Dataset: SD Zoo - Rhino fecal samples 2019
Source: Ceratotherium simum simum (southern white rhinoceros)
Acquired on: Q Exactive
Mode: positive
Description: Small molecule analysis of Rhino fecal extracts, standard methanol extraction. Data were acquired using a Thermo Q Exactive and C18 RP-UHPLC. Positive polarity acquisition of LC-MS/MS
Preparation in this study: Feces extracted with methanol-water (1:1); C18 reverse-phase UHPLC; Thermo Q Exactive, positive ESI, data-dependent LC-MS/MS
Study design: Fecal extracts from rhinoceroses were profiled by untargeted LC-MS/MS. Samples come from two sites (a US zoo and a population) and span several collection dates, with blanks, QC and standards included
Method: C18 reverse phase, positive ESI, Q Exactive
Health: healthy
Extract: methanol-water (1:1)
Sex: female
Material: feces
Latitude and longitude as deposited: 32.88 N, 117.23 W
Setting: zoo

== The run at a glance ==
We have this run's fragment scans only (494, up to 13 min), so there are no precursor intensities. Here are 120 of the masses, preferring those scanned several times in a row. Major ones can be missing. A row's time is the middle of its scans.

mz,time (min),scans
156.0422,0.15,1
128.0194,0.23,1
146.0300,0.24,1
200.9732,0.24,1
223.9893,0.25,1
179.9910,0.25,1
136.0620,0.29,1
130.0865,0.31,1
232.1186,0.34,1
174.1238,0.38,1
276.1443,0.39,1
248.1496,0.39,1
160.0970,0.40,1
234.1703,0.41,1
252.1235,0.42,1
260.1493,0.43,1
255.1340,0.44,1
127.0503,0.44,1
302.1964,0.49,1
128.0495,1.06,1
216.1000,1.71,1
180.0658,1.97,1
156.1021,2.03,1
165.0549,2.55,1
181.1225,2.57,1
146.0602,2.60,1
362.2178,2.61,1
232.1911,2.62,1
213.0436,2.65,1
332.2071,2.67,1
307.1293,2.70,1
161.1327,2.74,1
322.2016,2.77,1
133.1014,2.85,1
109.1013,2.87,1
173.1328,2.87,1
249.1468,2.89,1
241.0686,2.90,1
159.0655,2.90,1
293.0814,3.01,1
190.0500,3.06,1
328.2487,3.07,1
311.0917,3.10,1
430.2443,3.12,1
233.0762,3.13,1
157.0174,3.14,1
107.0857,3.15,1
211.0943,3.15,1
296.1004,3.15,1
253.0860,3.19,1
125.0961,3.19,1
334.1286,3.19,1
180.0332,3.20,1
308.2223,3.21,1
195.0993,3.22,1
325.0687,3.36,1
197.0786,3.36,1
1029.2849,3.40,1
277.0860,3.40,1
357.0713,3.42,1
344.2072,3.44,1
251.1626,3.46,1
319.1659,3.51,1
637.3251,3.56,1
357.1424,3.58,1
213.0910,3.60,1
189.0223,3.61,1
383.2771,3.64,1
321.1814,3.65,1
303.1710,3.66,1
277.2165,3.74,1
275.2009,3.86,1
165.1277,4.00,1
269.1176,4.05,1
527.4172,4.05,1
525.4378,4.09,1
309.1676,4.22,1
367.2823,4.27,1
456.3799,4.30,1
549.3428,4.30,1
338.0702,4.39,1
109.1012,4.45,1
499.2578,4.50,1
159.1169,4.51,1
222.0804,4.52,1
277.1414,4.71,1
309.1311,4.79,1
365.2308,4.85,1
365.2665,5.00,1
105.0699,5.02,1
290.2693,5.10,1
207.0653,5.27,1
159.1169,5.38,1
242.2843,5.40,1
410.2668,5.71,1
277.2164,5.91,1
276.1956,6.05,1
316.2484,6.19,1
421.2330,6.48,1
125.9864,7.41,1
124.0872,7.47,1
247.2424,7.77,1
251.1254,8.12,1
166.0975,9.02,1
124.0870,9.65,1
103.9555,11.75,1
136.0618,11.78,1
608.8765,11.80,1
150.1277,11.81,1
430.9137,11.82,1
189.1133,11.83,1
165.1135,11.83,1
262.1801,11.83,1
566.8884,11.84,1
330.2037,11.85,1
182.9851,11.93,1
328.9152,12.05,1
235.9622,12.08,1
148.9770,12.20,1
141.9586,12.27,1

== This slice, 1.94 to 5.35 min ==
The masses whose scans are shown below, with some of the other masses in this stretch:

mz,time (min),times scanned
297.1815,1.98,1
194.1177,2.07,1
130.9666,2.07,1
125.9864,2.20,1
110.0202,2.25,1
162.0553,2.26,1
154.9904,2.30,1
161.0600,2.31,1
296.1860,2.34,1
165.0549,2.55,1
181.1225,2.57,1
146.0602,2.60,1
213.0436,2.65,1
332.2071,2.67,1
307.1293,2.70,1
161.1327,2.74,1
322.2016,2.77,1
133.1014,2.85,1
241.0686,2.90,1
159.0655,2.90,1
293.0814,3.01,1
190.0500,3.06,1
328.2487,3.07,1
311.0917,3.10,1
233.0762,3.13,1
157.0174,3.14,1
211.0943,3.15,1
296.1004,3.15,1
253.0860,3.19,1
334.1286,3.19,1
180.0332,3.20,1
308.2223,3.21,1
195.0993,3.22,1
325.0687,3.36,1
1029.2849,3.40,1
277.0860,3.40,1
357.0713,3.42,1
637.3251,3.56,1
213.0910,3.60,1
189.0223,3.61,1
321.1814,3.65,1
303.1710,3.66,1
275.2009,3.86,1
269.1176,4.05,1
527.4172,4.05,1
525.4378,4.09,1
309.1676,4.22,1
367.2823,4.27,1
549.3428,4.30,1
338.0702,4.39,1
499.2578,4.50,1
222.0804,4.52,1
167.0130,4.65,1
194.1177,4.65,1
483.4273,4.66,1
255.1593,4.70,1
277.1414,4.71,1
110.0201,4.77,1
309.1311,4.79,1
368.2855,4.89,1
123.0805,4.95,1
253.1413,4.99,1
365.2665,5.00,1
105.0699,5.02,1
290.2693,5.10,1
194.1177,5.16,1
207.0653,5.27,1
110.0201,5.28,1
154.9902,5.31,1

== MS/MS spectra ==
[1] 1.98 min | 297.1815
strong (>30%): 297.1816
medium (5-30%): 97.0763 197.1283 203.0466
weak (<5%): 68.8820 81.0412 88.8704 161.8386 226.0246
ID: Ion C15H25N2O4+, likely [M+H]+ of C15H24N2O4; structure open. A better scan would help confirm this. (p = 0.80).
Peak assignments: 97.0763: C5H9N2+; 197.1283: C10H17N2O2+ loss of C5H8O2; 297.1816: C15H25N2O4+ precursor

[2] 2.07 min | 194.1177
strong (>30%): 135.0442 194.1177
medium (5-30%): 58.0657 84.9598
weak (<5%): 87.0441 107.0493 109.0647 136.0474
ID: Tentatively (4-carboxyphenyl)methyl-trimethylazanium, C[N+](C)(C)Cc1ccc(C(=O)O)cc1 (C11H16NO2, [M]+). (p = 0.57).
Candidates for C11H16NO2 [M]+, with the chance of each: 0.57 (4-carboxyphenyl)methyl-trimethylazanium, C[N+](C)(C)Cc1ccc(C(=O)O)cc1; 0.06 (3-carboxyphenyl)methyl-trimethylazanium, C[N+](C)(C)Cc1cccc(C(=O)O)c1; 0.37 none of these
Peak assignments: 58.0657: C3H8N+ loss of C8H8O2; 107.0493: C7H7O+ loss of C4H9NO; 135.0442: C8H7O2+ loss of C3H9N; 194.1177: C11H16NO2+ precursor

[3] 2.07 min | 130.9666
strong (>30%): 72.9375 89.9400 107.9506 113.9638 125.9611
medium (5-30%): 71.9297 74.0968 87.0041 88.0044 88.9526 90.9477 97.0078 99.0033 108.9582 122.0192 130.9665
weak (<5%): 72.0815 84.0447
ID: Reads as iron adduct ion (FeC2H5NO2+). (p = 0.97)

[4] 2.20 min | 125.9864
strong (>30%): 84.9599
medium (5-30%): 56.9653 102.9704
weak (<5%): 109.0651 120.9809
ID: Reads as calcium adduct ion (CaC3H4NO2+). (p = 0.65)

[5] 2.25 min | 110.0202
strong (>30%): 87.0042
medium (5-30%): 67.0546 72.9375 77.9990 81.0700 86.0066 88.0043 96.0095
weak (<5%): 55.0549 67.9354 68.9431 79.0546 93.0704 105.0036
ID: Likely inorganic or metal-containing ion. A better scan would help confirm this. (p = 0.90)

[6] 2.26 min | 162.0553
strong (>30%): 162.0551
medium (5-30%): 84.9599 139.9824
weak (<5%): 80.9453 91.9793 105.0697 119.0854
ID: Ion formula probably C9H8NO2+. A better scan would help confirm this.

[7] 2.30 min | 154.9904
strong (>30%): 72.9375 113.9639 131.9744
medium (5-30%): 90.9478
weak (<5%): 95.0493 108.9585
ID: Likely inorganic or metal-containing ion. (p = 0.80)

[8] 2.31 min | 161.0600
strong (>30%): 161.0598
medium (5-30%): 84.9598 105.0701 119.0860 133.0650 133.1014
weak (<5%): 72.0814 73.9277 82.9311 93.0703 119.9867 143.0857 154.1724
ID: Composition C10H9O2+; not identified further.

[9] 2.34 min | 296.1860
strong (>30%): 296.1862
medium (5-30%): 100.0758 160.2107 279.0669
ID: Ion formula probably C16H26NO4+.

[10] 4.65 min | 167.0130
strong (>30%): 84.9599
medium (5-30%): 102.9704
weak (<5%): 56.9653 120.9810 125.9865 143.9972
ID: Likely inorganic or metal-containing ion. (p = 0.80)

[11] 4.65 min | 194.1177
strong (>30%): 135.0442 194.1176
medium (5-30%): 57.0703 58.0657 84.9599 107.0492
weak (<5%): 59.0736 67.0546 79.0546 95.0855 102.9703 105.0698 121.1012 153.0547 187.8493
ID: Tentatively (4-carboxyphenyl)methyl-trimethylazanium, C[N+](C)(C)Cc1ccc(C(=O)O)cc1 (C11H16NO2, [M]+). (p = 0.55).
Candidates for C11H16NO2 [M]+, with the chance of each: 0.55 (4-carboxyphenyl)methyl-trimethylazanium, C[N+](C)(C)Cc1ccc(C(=O)O)cc1; 0.06 (3-carboxyphenyl)methyl-trimethylazanium, C[N+](C)(C)Cc1cccc(C(=O)O)c1; 0.39 none of these
Peak assignments: 57.0703: C4H9+ loss of C7H7NO2; 58.0657: C3H8N+ loss of C8H8O2; 95.0855: C7H11+ loss of C4H5NO2; 107.0492: C7H7O+ loss of C4H9NO; 135.0442: C8H7O2+ loss of C3H9N; 194.1176: C11H16NO2+ precursor

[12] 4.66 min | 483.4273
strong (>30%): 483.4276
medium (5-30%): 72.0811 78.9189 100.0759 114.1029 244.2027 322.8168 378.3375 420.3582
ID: Ion formula probably C27H55N4O3+. (p = 0.58).
Peak assignments: 72.0811: C4H10N+; 100.0759: C5H10NO+; 114.1029: C5H12N3+; 244.2027: C12H26N3O2+; 378.3375: C24H44NO2+ loss of C3H11N3O; 420.3582: C25H46N3O2+; 483.4276: C27H55N4O3+ precursor

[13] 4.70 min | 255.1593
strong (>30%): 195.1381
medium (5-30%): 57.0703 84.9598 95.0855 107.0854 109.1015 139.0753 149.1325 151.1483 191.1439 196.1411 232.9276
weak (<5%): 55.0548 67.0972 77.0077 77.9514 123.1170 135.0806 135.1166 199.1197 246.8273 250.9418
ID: Ion C14H23O4+, likely [M+H]+ of C14H22O4; structure open. (p = 0.87).
Peak assignments: 57.0703: C4H9+ loss of C10H14O4; 95.0855: C7H11+ loss of C7H12O4; 107.0854: C8H11+ loss of C6H12O4; 109.1015: C8H13+ loss of C6H10O4; 135.0806: C9H11O+ loss of C5H12O3; 135.1166: C10H15+ loss of C4H8O4; 139.0753: C8H11O2+ loss of C6H12O2; 149.1325: C11H17+ loss of C3H6O4; 151.1483: C11H19+ loss of C3H4O4; 191.1439: C13H19O+ loss of CH2O2 + H2O; 195.1381: C12H19O2+ loss of C2H4O2

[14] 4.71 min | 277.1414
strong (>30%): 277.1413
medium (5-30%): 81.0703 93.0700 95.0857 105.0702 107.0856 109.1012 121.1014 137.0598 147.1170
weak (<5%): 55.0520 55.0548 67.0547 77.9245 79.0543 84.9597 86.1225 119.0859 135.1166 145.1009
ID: Comes out with scan 13, and together they fit one molecule, C14H22O4, as [M+H]+ there and [M+Na]+ here. The ion is then C14H22NaO4+.
Peak assignments: 55.0548: C4H7+; 67.0547: C5H7+; 79.0543: C6H7+ loss of C8H15NaO4; 81.0703: C6H9+ loss of C8H13NaO4; 93.0700: C7H9+ loss of C7H13NaO4; 95.0857: C7H11+ loss of C7H11NaO4; 105.0702: C8H9+ loss of C6H13NaO4; 107.0856: C8H11+ loss of C6H11NaO4; 109.1012: C8H13+ loss of C6H9NaO4; 119.0859: C9H11+ loss of C5H11NaO4; 121.1014: C9H13+ loss of C5H9NaO4; 135.1166: C10H15+ loss of C4H7NaO4; 137.0598: C8H9O2+ loss of C6H13NaO2; 145.1009: C11H13+; 147.1170: C11H15+ loss of C3H7NaO4; 277.1413: C14H22NaO4+ precursor

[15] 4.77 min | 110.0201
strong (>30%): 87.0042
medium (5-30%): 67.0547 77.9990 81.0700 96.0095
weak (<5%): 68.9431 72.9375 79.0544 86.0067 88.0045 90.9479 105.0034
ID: No formula scored well. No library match.

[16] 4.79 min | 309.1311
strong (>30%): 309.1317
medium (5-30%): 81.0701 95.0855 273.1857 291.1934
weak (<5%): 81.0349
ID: Ion formula probably C14H22NaO6+. A better scan would help confirm this. (p = 0.80).
Peak assignments: 81.0701: C6H9+; 95.0855: C7H11+; 309.1317: C14H22NaO6+ precursor

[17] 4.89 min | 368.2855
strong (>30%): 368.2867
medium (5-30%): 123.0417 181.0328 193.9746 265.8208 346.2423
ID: Ion formula probably C20H40NaO4+. The selected precursor is its M+1 isotope peak.

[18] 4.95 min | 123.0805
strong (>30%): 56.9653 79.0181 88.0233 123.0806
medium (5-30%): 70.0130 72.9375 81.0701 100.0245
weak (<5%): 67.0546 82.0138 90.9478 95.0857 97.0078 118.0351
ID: Ion C8H11O+, likely [M+H]+ of C8H10O; structure open.

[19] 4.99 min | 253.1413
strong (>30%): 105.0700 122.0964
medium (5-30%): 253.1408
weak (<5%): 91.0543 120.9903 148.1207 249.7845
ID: Ion formula probably C12H22NaO4+. A better scan would help confirm this. (p = 0.84).
Candidates for C12H22O4 [M+Na]+, with the chance of each: 0.34 Dodecanedioic acid, O=C(O)CCCCCCCCCCC(=O)O; 0.66 none of these
Peak assignments: 105.0700: C8H9+; 253.1408: C12H22NaO4+ precursor

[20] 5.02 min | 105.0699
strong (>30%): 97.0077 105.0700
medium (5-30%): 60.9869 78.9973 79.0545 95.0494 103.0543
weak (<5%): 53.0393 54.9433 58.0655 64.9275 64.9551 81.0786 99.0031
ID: Composition C8H9+; not identified further.

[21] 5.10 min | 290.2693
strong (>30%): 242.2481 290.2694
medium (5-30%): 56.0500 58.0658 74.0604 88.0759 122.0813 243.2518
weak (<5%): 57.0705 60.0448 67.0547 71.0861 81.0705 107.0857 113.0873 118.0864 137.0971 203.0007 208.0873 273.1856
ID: Ion C16H36NO3+, likely [M+H]+ of C16H35NO3; structure open. (p = 0.89). Class: Organonitrogen compounds.
Candidates for C16H35NO3 [M+H]+, with the chance of each: 0.49 N,N-bis(2-hydroxyethyl)dodecan-1-amine oxide, CCCCCCCCCCCC[N+]([O-])(CCO)CCO; 0.51 none of these
Peak assignments: 56.0500: C3H6N+; 57.0705: C4H9+; 58.0658: C3H8N+; 60.0448: C2H6NO+; 67.0547: C5H7+; 71.0861: C5H11+; 74.0604: C3H8NO+; 81.0705: C6H9+; 88.0759: C4H10NO+; 107.0857: C8H11+; 118.0864: C5H12NO2+ loss of C11H24O; 122.0813: C4H12NO3+ loss of C12H24; 137.0971: C9H13O+; 242.2481: C15H32NO+ loss of CH4O2; 290.2694: C16H36NO3+ precursor

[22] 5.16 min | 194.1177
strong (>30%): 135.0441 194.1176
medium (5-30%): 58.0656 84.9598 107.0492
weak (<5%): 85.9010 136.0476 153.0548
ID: Tentatively (4-carboxyphenyl)methyl-trimethylazanium, C[N+](C)(C)Cc1ccc(C(=O)O)cc1 (C11H16NO2, [M]+). (p = 0.57).
Candidates for C11H16NO2 [M]+, with the chance of each: 0.57 (4-carboxyphenyl)methyl-trimethylazanium, C[N+](C)(C)Cc1ccc(C(=O)O)cc1; 0.06 (3-carboxyphenyl)methyl-trimethylazanium, C[N+](C)(C)Cc1cccc(C(=O)O)c1; 0.37 none of these
Peak assignments: 58.0656: C3H8N+ loss of C8H8O2; 107.0492: C7H7O+ loss of C4H9NO; 135.0441: C8H7O2+ loss of C3H9N; 194.1176: C11H16NO2+ precursor

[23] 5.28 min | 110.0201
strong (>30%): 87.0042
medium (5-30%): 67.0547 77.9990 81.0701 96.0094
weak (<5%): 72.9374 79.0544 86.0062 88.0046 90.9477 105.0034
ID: No formula scored well. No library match.

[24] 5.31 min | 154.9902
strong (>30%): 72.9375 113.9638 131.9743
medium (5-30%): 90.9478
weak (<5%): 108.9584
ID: Likely inorganic or metal-containing ion. (p = 0.80)

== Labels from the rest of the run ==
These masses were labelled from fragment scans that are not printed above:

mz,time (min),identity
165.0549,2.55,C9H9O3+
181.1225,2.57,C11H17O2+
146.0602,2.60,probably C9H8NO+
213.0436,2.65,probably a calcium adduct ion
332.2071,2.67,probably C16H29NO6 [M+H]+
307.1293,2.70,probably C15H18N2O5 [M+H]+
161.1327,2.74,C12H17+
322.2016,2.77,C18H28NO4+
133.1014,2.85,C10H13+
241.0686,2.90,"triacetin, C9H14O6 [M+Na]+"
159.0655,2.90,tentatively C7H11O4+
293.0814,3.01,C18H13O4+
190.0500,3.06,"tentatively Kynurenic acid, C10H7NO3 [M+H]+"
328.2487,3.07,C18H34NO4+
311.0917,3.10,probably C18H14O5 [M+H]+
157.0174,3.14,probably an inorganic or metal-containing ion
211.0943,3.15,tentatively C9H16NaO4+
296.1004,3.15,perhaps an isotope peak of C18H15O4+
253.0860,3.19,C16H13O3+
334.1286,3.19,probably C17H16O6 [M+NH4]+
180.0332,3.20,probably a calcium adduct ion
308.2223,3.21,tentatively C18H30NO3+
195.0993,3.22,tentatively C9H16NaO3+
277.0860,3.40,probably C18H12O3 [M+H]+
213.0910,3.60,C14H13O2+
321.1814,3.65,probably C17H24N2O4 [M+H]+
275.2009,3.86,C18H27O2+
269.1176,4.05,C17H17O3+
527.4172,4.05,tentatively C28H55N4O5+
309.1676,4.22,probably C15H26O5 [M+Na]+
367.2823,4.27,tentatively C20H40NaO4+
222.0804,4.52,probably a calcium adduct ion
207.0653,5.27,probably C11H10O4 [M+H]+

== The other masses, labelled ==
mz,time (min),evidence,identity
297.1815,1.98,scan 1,probably C15H24N2O4 [M+H]+
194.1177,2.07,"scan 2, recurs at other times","tentatively (4-carboxyphenyl)methyl-trimethylazanium, C11H16NO2 [M]+, usually a lab contaminant (perhaps background, or a peak's tail)"
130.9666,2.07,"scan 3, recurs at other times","probably an iron adduct ion (perhaps background, or a peak's tail)"
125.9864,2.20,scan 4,probably a calcium adduct ion
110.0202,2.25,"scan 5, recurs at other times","probably an inorganic or metal-containing ion (perhaps background, or a peak's tail)"
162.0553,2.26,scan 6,tentatively C9H8NO2+
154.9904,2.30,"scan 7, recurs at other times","probably an inorganic or metal-containing ion (perhaps background, or a peak's tail)"
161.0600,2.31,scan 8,probably C10H9O2+
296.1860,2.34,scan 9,tentatively C16H26NO4+
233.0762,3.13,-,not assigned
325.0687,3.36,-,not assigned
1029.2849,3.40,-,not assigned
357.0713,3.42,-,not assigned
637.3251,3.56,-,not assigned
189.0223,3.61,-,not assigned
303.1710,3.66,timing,probably [M+H-H2O]+ of the molecule that gives 321.1814 (C17H24N2O4)
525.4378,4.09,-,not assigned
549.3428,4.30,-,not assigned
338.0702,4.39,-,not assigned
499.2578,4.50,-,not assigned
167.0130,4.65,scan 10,probably an inorganic or metal-containing ion
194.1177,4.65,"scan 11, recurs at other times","tentatively (4-carboxyphenyl)methyl-trimethylazanium, C11H16NO2 [M]+, usually a lab contaminant (perhaps background, or a peak's tail)"
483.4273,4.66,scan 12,tentatively C27H55N4O3+
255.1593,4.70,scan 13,probably C14H22O4 [M+H]+
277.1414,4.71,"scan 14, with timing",probably [M+Na]+ of the molecule that gives 255.1593 (C14H22O4)
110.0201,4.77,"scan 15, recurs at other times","not assigned (perhaps background, or a peak's tail)"
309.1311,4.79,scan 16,tentatively C14H22NaO6+
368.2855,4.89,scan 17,perhaps an isotope peak of C20H40NaO4+
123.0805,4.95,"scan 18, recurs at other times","probably C8H10O [M+H]+ (perhaps background, or a peak's tail)"
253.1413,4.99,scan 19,tentatively C12H22NaO4+
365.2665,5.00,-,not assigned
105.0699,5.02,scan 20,probably C8H9+
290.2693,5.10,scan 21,probably C16H35NO3 [M+H]+
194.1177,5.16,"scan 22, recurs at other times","tentatively (4-carboxyphenyl)methyl-trimethylazanium, C11H16NO2 [M]+, usually a lab contaminant (perhaps background, or a peak's tail)"
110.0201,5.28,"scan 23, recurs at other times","not assigned (perhaps background, or a peak's tail)"
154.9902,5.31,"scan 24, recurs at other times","probably an inorganic or metal-containing ion (perhaps background, or a peak's tail)"

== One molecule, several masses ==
- At 3.65 min, 2 masses probably come from one molecule, C17H24N2O4: 321.1814 [M+H]+ and 303.1710 [M+H-H2O]+.
- At 4.70 min, 2 masses probably come from one molecule, C14H22O4: 255.1593 [M+H]+ and 277.1414 [M+Na]+.